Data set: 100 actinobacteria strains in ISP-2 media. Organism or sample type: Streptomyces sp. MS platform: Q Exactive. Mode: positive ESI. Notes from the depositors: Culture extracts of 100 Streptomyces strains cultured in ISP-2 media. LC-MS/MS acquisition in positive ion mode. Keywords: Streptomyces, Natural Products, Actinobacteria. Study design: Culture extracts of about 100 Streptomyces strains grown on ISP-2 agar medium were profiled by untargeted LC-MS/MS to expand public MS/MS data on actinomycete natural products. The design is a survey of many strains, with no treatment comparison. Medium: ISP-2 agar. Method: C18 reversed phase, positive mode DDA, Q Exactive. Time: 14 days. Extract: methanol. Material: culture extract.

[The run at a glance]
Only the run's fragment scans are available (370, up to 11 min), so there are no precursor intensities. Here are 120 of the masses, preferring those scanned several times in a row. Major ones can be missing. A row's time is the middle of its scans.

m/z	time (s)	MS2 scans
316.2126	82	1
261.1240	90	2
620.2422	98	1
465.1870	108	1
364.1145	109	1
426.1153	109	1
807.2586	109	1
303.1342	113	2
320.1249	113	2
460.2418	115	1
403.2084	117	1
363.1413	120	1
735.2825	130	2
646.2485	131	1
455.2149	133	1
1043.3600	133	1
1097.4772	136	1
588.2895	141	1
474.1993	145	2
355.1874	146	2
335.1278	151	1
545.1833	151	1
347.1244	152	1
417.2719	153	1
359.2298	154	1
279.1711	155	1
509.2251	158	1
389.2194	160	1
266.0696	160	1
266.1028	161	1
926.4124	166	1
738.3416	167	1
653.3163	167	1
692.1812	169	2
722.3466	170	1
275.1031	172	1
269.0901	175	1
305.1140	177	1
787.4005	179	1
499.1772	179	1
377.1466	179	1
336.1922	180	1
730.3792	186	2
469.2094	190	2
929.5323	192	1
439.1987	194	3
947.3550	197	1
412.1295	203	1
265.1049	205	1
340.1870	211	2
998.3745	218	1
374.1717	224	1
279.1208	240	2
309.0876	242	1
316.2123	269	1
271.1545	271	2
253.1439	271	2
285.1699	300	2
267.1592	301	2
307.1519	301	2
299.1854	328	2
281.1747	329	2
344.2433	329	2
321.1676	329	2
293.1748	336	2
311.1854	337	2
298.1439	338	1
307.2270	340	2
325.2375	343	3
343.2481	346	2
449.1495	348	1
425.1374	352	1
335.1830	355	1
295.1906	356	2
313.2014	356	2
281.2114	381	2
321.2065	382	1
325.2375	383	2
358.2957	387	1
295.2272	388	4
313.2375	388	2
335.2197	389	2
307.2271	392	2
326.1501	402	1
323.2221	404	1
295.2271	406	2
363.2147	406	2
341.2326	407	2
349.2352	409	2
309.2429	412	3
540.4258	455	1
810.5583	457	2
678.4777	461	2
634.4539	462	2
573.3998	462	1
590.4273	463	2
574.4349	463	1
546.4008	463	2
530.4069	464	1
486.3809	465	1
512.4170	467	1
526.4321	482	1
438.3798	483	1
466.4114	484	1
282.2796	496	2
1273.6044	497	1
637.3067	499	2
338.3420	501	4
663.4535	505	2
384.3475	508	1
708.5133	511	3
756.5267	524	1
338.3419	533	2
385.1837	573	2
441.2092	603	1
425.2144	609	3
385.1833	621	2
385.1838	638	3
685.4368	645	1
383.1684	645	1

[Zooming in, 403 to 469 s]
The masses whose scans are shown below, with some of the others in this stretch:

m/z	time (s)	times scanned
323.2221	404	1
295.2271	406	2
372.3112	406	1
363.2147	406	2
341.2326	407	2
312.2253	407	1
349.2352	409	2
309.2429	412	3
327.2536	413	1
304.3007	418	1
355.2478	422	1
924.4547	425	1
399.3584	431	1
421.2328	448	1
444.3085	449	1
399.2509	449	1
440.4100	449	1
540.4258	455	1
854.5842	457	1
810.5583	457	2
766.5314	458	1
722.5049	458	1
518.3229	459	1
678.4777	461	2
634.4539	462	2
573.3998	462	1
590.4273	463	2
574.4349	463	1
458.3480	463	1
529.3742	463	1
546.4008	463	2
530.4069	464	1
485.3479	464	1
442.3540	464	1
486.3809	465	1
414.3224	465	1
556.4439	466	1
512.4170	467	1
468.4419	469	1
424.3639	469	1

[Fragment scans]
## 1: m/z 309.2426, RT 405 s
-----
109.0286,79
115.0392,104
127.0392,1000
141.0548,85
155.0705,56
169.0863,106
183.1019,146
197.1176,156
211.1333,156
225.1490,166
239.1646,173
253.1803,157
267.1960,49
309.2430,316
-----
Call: Likely formula C19H32O3 ([M+H]+, ion C19H33O3+). Confidence 0.86.
Annotated peaks: 309.2430: C19H33O3+ precursor | 267.1960: C16H27O3+ | 253.1803: C15H25O3+ | 239.1646: C14H23O3+ | 225.1490: C13H21O3+ | 211.1333: C12H19O3+ | 197.1176: C11H17O3+ | 183.1019: C10H15O3+ | 169.0863: C9H13O3+ | 155.0705: C8H11O3+ | 141.0548: C7H9O3+ | 127.0392: C6H7O3+ | 115.0392: C5H7O3+ | 109.0286: C6H5O2+

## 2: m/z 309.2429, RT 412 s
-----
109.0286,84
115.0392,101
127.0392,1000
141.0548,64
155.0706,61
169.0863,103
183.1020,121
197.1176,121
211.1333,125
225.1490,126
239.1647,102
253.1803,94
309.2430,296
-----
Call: Likely formula C19H32O3 ([M+H]+, ion C19H33O3+). Confidence 0.86.
Annotated peaks: 309.2430: C19H33O3+ precursor | 253.1803: C15H25O3+ | 239.1647: C14H23O3+ | 225.1490: C13H21O3+ | 211.1333: C12H19O3+ | 197.1176: C11H17O3+ | 183.1020: C10H15O3+ | 169.0863: C9H13O3+ | 155.0706: C8H11O3+ | 141.0548: C7H9O3+ | 127.0392: C6H7O3+ | 115.0392: C5H7O3+ | 109.0286: C6H5O2+

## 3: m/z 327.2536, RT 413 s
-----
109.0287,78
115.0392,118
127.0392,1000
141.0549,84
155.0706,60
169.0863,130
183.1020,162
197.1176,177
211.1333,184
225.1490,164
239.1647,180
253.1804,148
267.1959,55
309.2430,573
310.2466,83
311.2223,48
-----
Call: Ion formula C19H35O4+; adduct and structure open. Confidence 0.91.
Annotated peaks: 311.2223: C18H31O4+ | 309.2430: C19H33O3+ | 267.1959: C16H27O3+ | 253.1804: C15H25O3+ | 239.1647: C14H23O3+ | 225.1490: C13H21O3+ | 211.1333: C12H19O3+ | 197.1176: C11H17O3+ | 183.1020: C10H15O3+ | 169.0863: C9H13O3+ | 155.0706: C8H11O3+ | 141.0549: C7H9O3+ | 127.0392: C6H7O3+ | 115.0392: C5H7O3+ | 109.0287: C6H5O2+

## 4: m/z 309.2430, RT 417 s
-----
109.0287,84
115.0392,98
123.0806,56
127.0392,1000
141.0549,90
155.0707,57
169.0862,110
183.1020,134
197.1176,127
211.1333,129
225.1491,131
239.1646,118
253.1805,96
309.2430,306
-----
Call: Likely formula C19H32O3 ([M+H]+, ion C19H33O3+). Confidence 0.86.
Annotated peaks: 309.2430: C19H33O3+ precursor | 253.1805: C15H25O3+ | 239.1646: C14H23O3+ | 225.1491: C13H21O3+ | 211.1333: C12H19O3+ | 197.1176: C11H17O3+ | 183.1020: C10H15O3+ | 169.0862: C9H13O3+ | 155.0707: C8H11O3+ | 141.0549: C7H9O3+ | 127.0392: C6H7O3+ | 123.0806: C8H11O+ | 115.0392: C5H7O3+ | 109.0287: C6H5O2+

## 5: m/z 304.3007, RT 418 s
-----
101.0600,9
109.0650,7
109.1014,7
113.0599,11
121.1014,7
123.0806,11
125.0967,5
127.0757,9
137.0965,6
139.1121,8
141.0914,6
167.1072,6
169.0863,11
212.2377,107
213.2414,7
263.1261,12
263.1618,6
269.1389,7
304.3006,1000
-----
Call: Likely Benzododecinium, CCCCCCCCCCCC[N+](C)(C)Cc1ccccc1 or a close isomer (C21H38N, [M]+). Confidence 0.84. Likely class: Benzene and substituted derivatives.
Annotated peaks: 304.3006: C21H38N+ precursor | 212.2377: C14H30N+ | 121.1014: C9H13+ | 109.1014: C8H13+

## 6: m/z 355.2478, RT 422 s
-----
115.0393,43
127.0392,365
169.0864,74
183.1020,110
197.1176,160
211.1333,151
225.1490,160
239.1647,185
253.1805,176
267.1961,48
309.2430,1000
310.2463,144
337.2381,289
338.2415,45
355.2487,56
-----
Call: Likely formula C20H34O5 ([M+H]+, ion C20H35O5+). Confidence 0.99.
Annotated peaks: 355.2487: C20H35O5+ precursor | 337.2381: C20H33O4+ | 309.2430: C19H33O3+ | 267.1961: C16H27O3+ | 253.1805: C15H25O3+ | 239.1647: C14H23O3+ | 225.1490: C13H21O3+ | 211.1333: C12H19O3+ | 197.1176: C11H17O3+ | 183.1020: C10H15O3+ | 169.0864: C9H13O3+ | 127.0392: C6H7O3+ | 115.0393: C5H7O3+

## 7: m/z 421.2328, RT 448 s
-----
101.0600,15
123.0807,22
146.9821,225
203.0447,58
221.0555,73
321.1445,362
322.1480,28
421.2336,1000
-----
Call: Likely formula C18H39O7P ([M+Na]+, ion C18H39NaO7P+). Confidence 0.99. Likely class: Organic phosphoric acids and derivatives.
Candidates for C18H39O7P [M+Na]+, with the chance of each: Tri(butoxyethyl)phosphate, CCCCOCCOP(=O)(OCCOCCCC)OCCOCCCC, p=0.17 | other, p=0.83
Annotated peaks: 421.2336: C18H39NaO7P+ precursor | 321.1445: C12H27NaO6P+ | 221.0555: C6H15NaO5P+ | 203.0447: C6H13NaO4P+ | 146.9821: C2H5NaO4P+ | 123.0807: C8H11O+ | 101.0600: C5H9O2+

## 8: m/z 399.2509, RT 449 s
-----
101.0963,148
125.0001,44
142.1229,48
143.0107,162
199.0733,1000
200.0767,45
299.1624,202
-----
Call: Appears at about the same time as scan 7, and together they fit one molecule, C18H39O7P, as [M+Na]+ there and [M+H]+ here. Putatively Tri(butoxyethyl)phosphate (C18H39O7P, [M+H]+): C(CC)COCCOP(=O)(OCCOCCCC)OCCOCCCC Regioisomers cannot be ruled out by MS2. Belongs to Organic acids and derivatives > Organic phosphoric acids and derivatives.
Annotated peaks: 299.1624: C12H28O6P+ | 199.0733: C6H16O5P+ | 143.0107: C2H8O5P+ | 125.0001: C2H6O4P+

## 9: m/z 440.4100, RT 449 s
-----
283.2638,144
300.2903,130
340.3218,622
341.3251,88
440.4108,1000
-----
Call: Likely formula C27H53NO3 ([M+H]+, ion C27H54NO3+). Confidence 0.93.
Candidates for C27H53NO3 [M+H]+, with the chance of each: CCCCCCCCCCCCCCCC(=O)OCCN1C(C)(C)CC(O)CC1(C)C (in silico), p=0.20 | other, p=0.80
Annotated peaks: 440.4108: C27H54NO3+ precursor | 340.3218: C21H42NO2+ | 300.2903: C18H38NO2+ | 283.2638: C18H35O2+

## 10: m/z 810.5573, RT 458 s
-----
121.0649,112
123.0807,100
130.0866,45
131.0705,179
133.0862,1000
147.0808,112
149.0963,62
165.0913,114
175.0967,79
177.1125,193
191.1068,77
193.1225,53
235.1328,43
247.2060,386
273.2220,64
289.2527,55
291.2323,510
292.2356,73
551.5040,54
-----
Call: Tentatively CCCCCCCCCc1ccc(OCCOCCOCCOCCOCCOCCOCCOCCOCCOCCOCCOCCOCCO)cc1 or a related isomer (C41H76O14, [M+NH4]+). Confidence 0.52. Likely class: Phenol ethers.
Candidates for C41H76O14 [M+NH4]+, with the chance of each: CCCCCCCCCc1ccc(OCCOCCOCCOCCOCCOCCOCCOCCOCCOCCOCCOCCOCCO)cc1, p=0.38 | CCC(C)CCC(CC)c1ccc(OCCOCCOCCOCCOCCOCCOCCOCCOCCOCCOCCOCCOCCO)cc1, p=0.06 | CCCCCCC(C)(C)c1ccc(OCCOCCOCCOCCOCCOCCOCCOCCOCCOCCOCCOCCOCCO)cc1, p=0.05 | CCCCCC(C)(CC)c1ccc(OCCOCCOCCOCCOCCOCCOCCOCCOCCOCCOCCOCCOCCO)cc1, p=0.04 | other, p=0.47
Annotated peaks: 551.5040: C35H67O4+ | 291.2323: C19H31O2+ | 289.2527: C20H33O+ | 273.2220: C19H29O+ | 247.2060: C17H27O+ | 235.1328: C14H19O3+ | 193.1225: C12H17O2+ | 191.1068: C12H15O2+ | 177.1125: C8H17O4+ | 175.0967: C8H15O4+ | 165.0913: C10H13O2+ | 149.0963: C10H13O+ | 147.0808: C10H11O+ | 133.0862: C6H13O3+ | 131.0705: C6H11O3+ | 123.0807: C8H11O+ | 121.0649: C8H9O+

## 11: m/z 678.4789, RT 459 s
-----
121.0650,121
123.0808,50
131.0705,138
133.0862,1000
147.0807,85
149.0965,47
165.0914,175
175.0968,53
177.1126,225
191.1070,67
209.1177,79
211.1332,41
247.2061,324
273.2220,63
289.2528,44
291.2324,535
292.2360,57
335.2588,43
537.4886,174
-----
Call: Tentatively CCCCCCCCCc1ccc(OCCOCCOCCOCCOCCOCCOCCOCCOCCOCCO)cc1 or a related isomer (C35H64O11, [M+NH4]+). Confidence 0.52. Likely class: Phenol ethers.
Candidates for C35H64O11 [M+NH4]+, with the chance of each: CCCCCCCCCc1ccc(OCCOCCOCCOCCOCCOCCOCCOCCOCCOCCO)cc1, p=0.20 | CCCCCC(C)(CC)c1ccc(OCCOCCOCCOCCOCCOCCOCCOCCOCCOCCO)cc1, p=0.03 | other, p=0.77
Annotated peaks: 537.4886: C34H65O4+ | 335.2588: C21H35O3+ | 291.2324: C19H31O2+ | 289.2528: C20H33O+ | 273.2220: C19H29O+ | 247.2061: C17H27O+ | 211.1332: C12H19O3+ | 209.1177: C12H17O3+ | 191.1070: C12H15O2+ | 177.1126: C8H17O4+ | 175.0968: C8H15O4+ | 165.0914: C10H13O2+ | 149.0965: C10H13O+ | 147.0807: C10H11O+ | 133.0862: C6H13O3+ | 131.0705: C6H11O3+ | 123.0808: C8H11O+ | 121.0650: C8H9O+

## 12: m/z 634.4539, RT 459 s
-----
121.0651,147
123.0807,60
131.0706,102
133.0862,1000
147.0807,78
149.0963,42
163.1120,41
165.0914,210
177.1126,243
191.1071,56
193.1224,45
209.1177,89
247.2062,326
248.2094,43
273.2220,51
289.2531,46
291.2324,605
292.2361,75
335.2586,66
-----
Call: Tentatively Nonoxynol-9, CCCCCCCCCc1ccc(OCCOCCOCCOCCOCCOCCOCCOCCOCCO)cc1 (C33H60O10, [M+NH4]+). Confidence 0.52. Likely class: Phenol ethers.
Candidates for C33H60O10 [M+NH4]+, with the chance of each: Nonoxynol-9, CCCCCCCCCc1ccc(OCCOCCOCCOCCOCCOCCOCCOCCOCCO)cc1, p=0.52 | CCC(C)CCC(CC)c1ccc(OCCOCCOCCOCCOCCOCCOCCOCCOCCO)cc1, p=0.07 | CCC(C)CC(C)(CC)c1ccc(OCCOCCOCCOCCOCCOCCOCCOCCOCCO)cc1, p=0.06 | CCCCCCC(C)(C)c1ccc(OCCOCCOCCOCCOCCOCCOCCOCCOCCO)cc1, p=0.05 | other, p=0.30
Annotated peaks: 335.2586: C21H35O3+ | 291.2324: C19H31O2+ | 289.2531: C20H33O+ | 273.2220: C19H29O+ | 247.2062: C17H27O+ | 209.1177: C12H17O3+ | 193.1224: C12H17O2+ | 191.1071: C12H15O2+ | 177.1126: C8H17O4+ | 165.0914: C10H13O2+ | 163.1120: C11H15O+ | 149.0963: C10H13O+ | 147.0807: C10H11O+ | 133.0862: C6H13O3+ | 131.0706: C6H11O3+ | 123.0807: C8H11O+ | 121.0651: C8H9O+

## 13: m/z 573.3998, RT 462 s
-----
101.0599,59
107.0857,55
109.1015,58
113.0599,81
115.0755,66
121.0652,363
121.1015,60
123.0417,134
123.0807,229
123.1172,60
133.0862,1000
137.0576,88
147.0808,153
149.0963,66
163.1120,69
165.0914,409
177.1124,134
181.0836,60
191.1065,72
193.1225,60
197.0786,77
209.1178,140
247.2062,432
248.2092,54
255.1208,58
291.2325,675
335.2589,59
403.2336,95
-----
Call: Tentatively CCCCCCCCCc1ccc(OCCOCCOCCOCCOCCOCCOCCOCCO)cc1 or a related isomer (C31H56O9, [M+H]+). Confidence 0.51.
Candidates for C31H56O9 [M+H]+, with the chance of each: CCCCCCCCCc1ccc(OCCOCCOCCOCCOCCOCCOCCOCCO)cc1, p=0.36 | other, p=0.64
Annotated peaks: 403.2336: C20H35O8+ | 335.2589: C21H35O3+ | 291.2325: C19H31O2+ | 247.2062: C17H27O+ | 209.1178: C12H17O3+ | 193.1225: C12H17O2+ | 191.1065: C12H15O2+ | 165.0914: C10H13O2+ | 163.1120: C11H15O+ | 149.0963: C10H13O+ | 147.0808: C10H11O+ | 123.1172: C9H15+ | 123.0807: C8H11O+ | 121.1015: C9H13+ | 121.0652: C8H9O+ | 115.0755: C6H11O2+ | 113.0599: C6H9O2+ | 109.1015: C8H13+ | 107.0857: C8H11+ | 101.0599: C5H9O2+

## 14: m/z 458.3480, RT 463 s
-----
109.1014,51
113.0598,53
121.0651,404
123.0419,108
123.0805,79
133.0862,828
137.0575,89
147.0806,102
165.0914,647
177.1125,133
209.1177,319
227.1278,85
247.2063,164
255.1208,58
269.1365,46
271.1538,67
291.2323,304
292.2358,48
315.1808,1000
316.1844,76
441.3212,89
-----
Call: Likely formula C25H44O6 ([M+NH4]+, ion C25H48NO6+). Confidence 0.97. Likely class: Benzene and substituted derivatives.
Candidates for C25H44O6 [M+NH4]+, with the chance of each: CCCCCCC(C)(C)c1ccc(OCCOCCOCCOCCOCCO)cc1, p=0.43 | CCCCCCCCCc1ccc(OCCOCCOCCOCCOCCO)cc1, p=0.11 | CCCCCC(C)(CC)c1ccc(OCCOCCOCCOCCOCCO)cc1, p=0.04 | CCC(C)CCC(CC)c1ccc(OCCOCCOCCOCCOCCO)cc1, p=0.04 | other, p=0.38
Annotated peaks: 441.3212: C25H45O6+ | 315.1808: C16H27O6+ | 271.1538: C14H23O5+ | 247.2063: C17H27O+ | 227.1278: C12H19O4+ | 209.1177: C12H17O3+ | 165.0914: C10H13O2+ | 147.0806: C10H11O+ | 123.0805: C8H11O+ | 121.0651: C8H9O+ | 113.0598: C6H9O2+ | 109.1014: C8H13+

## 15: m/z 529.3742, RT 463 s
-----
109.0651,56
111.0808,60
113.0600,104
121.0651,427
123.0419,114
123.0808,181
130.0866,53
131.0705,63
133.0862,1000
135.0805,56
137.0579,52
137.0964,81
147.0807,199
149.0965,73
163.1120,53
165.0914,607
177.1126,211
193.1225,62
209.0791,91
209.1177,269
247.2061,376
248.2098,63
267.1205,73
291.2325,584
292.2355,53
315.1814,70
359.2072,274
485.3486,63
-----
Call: Tentatively CCCCCCCCCc1ccc(OCCOCCOCCOCCOCCOCCOCCO)cc1 or a related isomer (C29H52O8, [M+H]+). Confidence 0.50.
Candidates for C29H52O8 [M+H]+, with the chance of each: CCCCCCCCCc1ccc(OCCOCCOCCOCCOCCOCCOCCO)cc1, p=0.38 | CCCCCCC(C)(C)c1ccc(OCCOCCOCCOCCOCCOCCOCCO)cc1, p=0.07 | CCCCCCCCCc1ccccc1OCCOCCOCCOCCOCCOCCOCCO, p=0.05 | other, p=0.50
Annotated peaks: 485.3486: C27H49O7+ | 359.2072: C18H31O7+ | 315.1814: C16H27O6+ | 291.2325: C19H31O2+ | 247.2061: C17H27O+ | 209.1177: C12H17O3+ | 193.1225: C12H17O2+ | 165.0914: C10H13O2+ | 163.1120: C11H15O+ | 149.0965: C10H13O+ | 147.0807: C10H11O+ | 137.0964: C9H13O+ | 135.0805: C9H11O+ | 131.0705: C6H11O3+ | 123.0808: C8H11O+ | 121.0651: C8H9O+ | 113.0600: C6H9O2+ | 111.0808: C7H11O+ | 109.0651: C7H9O+

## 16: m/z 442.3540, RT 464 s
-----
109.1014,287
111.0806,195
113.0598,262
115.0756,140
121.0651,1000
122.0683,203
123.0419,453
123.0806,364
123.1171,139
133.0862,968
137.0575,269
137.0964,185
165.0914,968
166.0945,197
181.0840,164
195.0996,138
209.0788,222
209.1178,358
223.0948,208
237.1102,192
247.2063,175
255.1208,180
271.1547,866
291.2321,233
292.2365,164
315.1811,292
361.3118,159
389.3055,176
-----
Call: Likely formula C25H44O5 ([M+NH4]+, ion C25H48NO5+). Confidence 0.77.
Annotated peaks: 389.3055: C25H41O3+ | 361.3118: C24H41O2+ | 271.1547: C14H23O5+ | 209.1178: C12H17O3+ | 165.0914: C10H13O2+ | 137.0964: C9H13O+ | 123.1171: C9H15+ | 123.0806: C8H11O+ | 121.0651: C8H9O+ | 115.0756: C6H11O2+ | 113.0598: C6H9O2+ | 111.0806: C7H11O+ | 109.1014: C8H13+

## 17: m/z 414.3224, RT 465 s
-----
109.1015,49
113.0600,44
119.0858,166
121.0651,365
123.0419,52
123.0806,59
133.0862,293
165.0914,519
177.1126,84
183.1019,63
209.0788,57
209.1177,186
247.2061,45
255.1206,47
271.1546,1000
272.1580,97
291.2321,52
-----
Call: Likely formula C23H40O5 ([M+NH4]+, ion C23H44NO5+). Confidence 0.94.
Candidates for C23H40O5 [M+NH4]+, with the chance of each: CCCCCCC(C)(C)c1ccc(OCCOCCOCCOCCO)cc1, p=0.08 | nonoxynol 4, CCCCCCCCCc1ccc(OCCOCCOCCOCCO)cc1, p=0.06 | other, p=0.86
Annotated peaks: 271.1546: C14H23O5+ | 209.1177: C12H17O3+ | 183.1019: C10H15O3+ | 165.0914: C10H13O2+ | 123.0806: C8H11O+ | 121.0651: C8H9O+ | 119.0858: C9H11+ | 113.0600: C6H9O2+ | 109.1015: C8H13+

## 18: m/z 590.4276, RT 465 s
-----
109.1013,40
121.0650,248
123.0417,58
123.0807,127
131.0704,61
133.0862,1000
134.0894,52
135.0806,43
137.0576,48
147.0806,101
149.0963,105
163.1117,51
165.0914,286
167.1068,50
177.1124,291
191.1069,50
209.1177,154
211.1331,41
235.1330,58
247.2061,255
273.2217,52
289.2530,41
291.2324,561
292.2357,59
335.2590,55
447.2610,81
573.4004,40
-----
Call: Comes out with scan 13, and together they fit one molecule, C31H56O9, as [M+H]+ there and [M+NH4]+ here. Tentatively CCCCCCCCCc1ccc(OCCOCCOCCOCCOCCOCCOCCOCCO)cc1 or a related isomer (C31H56O9, [M+NH4]+). Confidence 0.52.
Candidates for C31H56O9 [M+NH4]+, with the chance of each: CCCCCCCCCc1ccc(OCCOCCOCCOCCOCCOCCOCCOCCO)cc1, p=0.32 | CCCCCCC(C)(C)c1ccc(OCCOCCOCCOCCOCCOCCOCCOCCO)cc1, p=0.06 | CCC(C)CCC(CC)c1ccc(OCCOCCOCCOCCOCCOCCOCCOCCO)cc1, p=0.04 | CCCCC(CCCC)c1ccc(OCCOCCOCCOCCOCCOCCOCCOCCO)cc1, p=0.04 | CCCCCC(C)(CC)c1ccc(OCCOCCOCCOCCOCCOCCOCCOCCO)cc1, p=0.03 | other, p=0.51
Annotated peaks: 573.4004: C31H57O9+ | 447.2610: C22H39O9+ | 291.2324: C19H31O2+ | 289.2530: C20H33O+ | 273.2217: C19H29O+ | 247.2061: C17H27O+ | 235.1330: C14H19O3+ | 211.1331: C12H19O3+ | 209.1177: C12H17O3+ | 191.1069: C12H15O2+ | 167.1068: C10H15O2+ | 165.0914: C10H13O2+ | 163.1117: C11H15O+ | 149.0963: C10H13O+ | 147.0806: C10H11O+ | 135.0806: C9H11O+ | 131.0704: C6H11O3+ | 123.0807: C8H11O+ | 121.0650: C8H9O+ | 109.1013: C8H13+

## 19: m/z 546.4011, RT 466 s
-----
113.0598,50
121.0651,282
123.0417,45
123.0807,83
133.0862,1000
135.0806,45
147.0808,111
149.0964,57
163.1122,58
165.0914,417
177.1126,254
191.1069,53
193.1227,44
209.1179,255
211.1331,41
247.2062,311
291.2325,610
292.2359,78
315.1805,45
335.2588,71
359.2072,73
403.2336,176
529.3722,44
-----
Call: Comes out with scan 15, and together they fit one molecule, C29H52O8, as [M+H]+ there and [M+NH4]+ here. Tentatively CCCCCCCCCc1ccc(OCCOCCOCCOCCOCCOCCOCCO)cc1 or a related isomer (C29H52O8, [M+NH4]+). Confidence 0.51.
Candidates for C29H52O8 [M+NH4]+, with the chance of each: CCCCCCCCCc1ccc(OCCOCCOCCOCCOCCOCCOCCO)cc1, p=0.21 | CCCCCCC(C)(C)c1ccc(OCCOCCOCCOCCOCCOCCOCCO)cc1, p=0.17 | other, p=0.62
Annotated peaks: 529.3722: C29H53O8+ | 403.2336: C20H35O8+ | 359.2072: C18H31O7+ | 315.1805: C16H27O6+ | 291.2325: C19H31O2+ | 247.2062: C17H27O+ | 211.1331: C12H19O3+ | 209.1179: C12H17O3+ | 193.1227: C12H17O2+ | 191.1069: C12H15O2+ | 165.0914: C10H13O2+ | 163.1122: C11H15O+ | 149.0964: C10H13O+ | 147.0808: C10H11O+ | 135.0806: C9H11O+ | 123.0807: C8H11O+ | 121.0651: C8H9O+ | 113.0598: C6H9O2+

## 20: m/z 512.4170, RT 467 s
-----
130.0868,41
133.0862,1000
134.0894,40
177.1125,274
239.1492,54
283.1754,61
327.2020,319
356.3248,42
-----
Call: Likely formula C26H54O8 ([M+NH4]+, ion C26H58NO8+). Confidence 0.96. Likely class: Organooxygen compounds.
Candidates for C26H54O8 [M+NH4]+, with the chance of each: Dodecylheptaglycol, CCCCCCCCCCCCOCCOCCOCCOCCOCCOCCOCCO, p=0.38 | CCCCCCCCCCC(C)OCCOCCOCCOCCOCCOCCOCCO (in silico), p=0.04 | CCCCCCCC(CCCC)OCCOCCOCCOCCOCCOCCOCCO, p=0.04 | other, p=0.54
Annotated peaks: 327.2020: C14H31O8+ | 283.1754: C12H27O7+ | 239.1492: C10H23O6+ | 177.1125: C8H17O4+ | 133.0862: C6H13O3+

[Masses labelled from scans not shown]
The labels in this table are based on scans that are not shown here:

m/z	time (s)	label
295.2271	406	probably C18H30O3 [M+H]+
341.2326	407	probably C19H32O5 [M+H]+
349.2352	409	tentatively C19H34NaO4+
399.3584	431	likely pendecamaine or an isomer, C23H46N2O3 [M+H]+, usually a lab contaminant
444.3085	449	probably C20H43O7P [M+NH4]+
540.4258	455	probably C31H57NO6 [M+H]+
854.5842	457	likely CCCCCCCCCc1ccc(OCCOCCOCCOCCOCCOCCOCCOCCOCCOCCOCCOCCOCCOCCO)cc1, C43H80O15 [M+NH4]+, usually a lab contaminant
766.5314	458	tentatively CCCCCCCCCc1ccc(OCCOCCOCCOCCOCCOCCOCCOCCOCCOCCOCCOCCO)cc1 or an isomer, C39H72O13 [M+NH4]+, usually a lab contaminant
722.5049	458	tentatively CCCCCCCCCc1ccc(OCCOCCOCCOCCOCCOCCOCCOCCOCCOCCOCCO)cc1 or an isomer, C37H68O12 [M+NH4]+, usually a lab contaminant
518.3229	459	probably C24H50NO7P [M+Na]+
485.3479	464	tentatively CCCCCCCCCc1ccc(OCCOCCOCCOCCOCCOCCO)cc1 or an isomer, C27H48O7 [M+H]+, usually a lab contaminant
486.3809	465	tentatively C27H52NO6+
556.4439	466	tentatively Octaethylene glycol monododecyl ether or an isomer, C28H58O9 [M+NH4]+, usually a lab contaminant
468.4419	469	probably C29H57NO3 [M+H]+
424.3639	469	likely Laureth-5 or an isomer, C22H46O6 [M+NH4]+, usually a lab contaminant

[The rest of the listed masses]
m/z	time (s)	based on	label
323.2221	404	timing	probably [M+H-H2O]+ of the molecule that gives 341.2326 (C19H32O5)
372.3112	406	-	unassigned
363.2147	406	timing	probably [M+Na]+ of the molecule that gives 341.2326 (C19H32O5)
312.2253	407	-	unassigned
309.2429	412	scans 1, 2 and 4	probably C19H32O3 [M+H]+
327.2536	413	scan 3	C19H35O4+
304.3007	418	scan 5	likely Benzododecinium or an isomer, C21H38N [M]+, usually a lab contaminant
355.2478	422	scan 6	probably C20H34O5 [M+H]+
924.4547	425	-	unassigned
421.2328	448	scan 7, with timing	probably [M+Na]+ of the molecule that gives 399.2509 (putatively Tri(butoxyethyl)phosphate), usually a lab contaminant
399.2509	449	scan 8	putatively Tri(butoxyethyl)phosphate, C18H39O7P [M+H]+, usually a lab contaminant
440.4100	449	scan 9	probably C27H53NO3 [M+H]+
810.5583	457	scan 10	tentatively CCCCCCCCCc1ccc(OCCOCCOCCOCCOCCOCCOCCOCCOCCOCCOCCOCCOCCO)cc1 or an isomer, C41H76O14 [M+NH4]+, usually a lab contaminant
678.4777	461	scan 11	tentatively CCCCCCCCCc1ccc(OCCOCCOCCOCCOCCOCCOCCOCCOCCOCCO)cc1 or an isomer, C35H64O11 [M+NH4]+, usually a lab contaminant
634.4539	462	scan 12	tentatively Nonoxynol-9, C33H60O10 [M+NH4]+, usually a lab contaminant
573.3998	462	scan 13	tentatively CCCCCCCCCc1ccc(OCCOCCOCCOCCOCCOCCOCCOCCO)cc1 or an isomer, C31H56O9 [M+H]+, usually a lab contaminant
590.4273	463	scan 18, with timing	probably [M+NH4]+ of the molecule that gives 573.3998 (tentatively CCCCCCCCCc1ccc(OCCOCCOCCOCCOCCOCCOCCOCCO)cc1 or an isomer), usually a lab contaminant
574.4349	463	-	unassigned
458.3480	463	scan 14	probably C25H44O6 [M+NH4]+, in a PEG-type series, so probably a contaminant
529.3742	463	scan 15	tentatively CCCCCCCCCc1ccc(OCCOCCOCCOCCOCCOCCOCCO)cc1 or an isomer, C29H52O8 [M+H]+, usually a lab contaminant
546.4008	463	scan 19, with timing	probably [M+NH4]+ of the molecule that gives 529.3742 (tentatively CCCCCCCCCc1ccc(OCCOCCOCCOCCOCCOCCOCCO)cc1 or an isomer), usually a lab contaminant
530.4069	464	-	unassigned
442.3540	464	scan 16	probably C25H44O5 [M+NH4]+
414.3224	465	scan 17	probably C23H40O5 [M+NH4]+, in a PEG-type series, so probably a contaminant
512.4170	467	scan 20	probably C26H54O8 [M+NH4]+

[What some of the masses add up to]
- At 407 s, 3 masses probably come from one molecule, C19H32O5: 341.2326 [M+H]+, 363.2147 [M+Na]+ and 323.2221 [M+H-H2O]+.
- At 449 s, 2 masses probably come from one molecule, putatively Tri(butoxyethyl)phosphate (C18H39O7P), usually a lab contaminant: 399.2509 [M+H]+ and 421.2328 [M+Na]+.
- At 462 s, 2 masses probably come from one molecule, tentatively CCCCCCCCCc1ccc(OCCOCCOCCOCCOCCOCCOCCOCCO)cc1 or an isomer (C31H56O9), usually a lab contaminant: 573.3998 [M+H]+ and 590.4273 [M+NH4]+.
- At 463 s, 2 masses probably come from one molecule, tentatively CCCCCCCCCc1ccc(OCCOCCOCCOCCOCCOCCOCCO)cc1 or an isomer (C29H52O8), usually a lab contaminant: 529.3742 [M+H]+ and 546.4008 [M+NH4]+.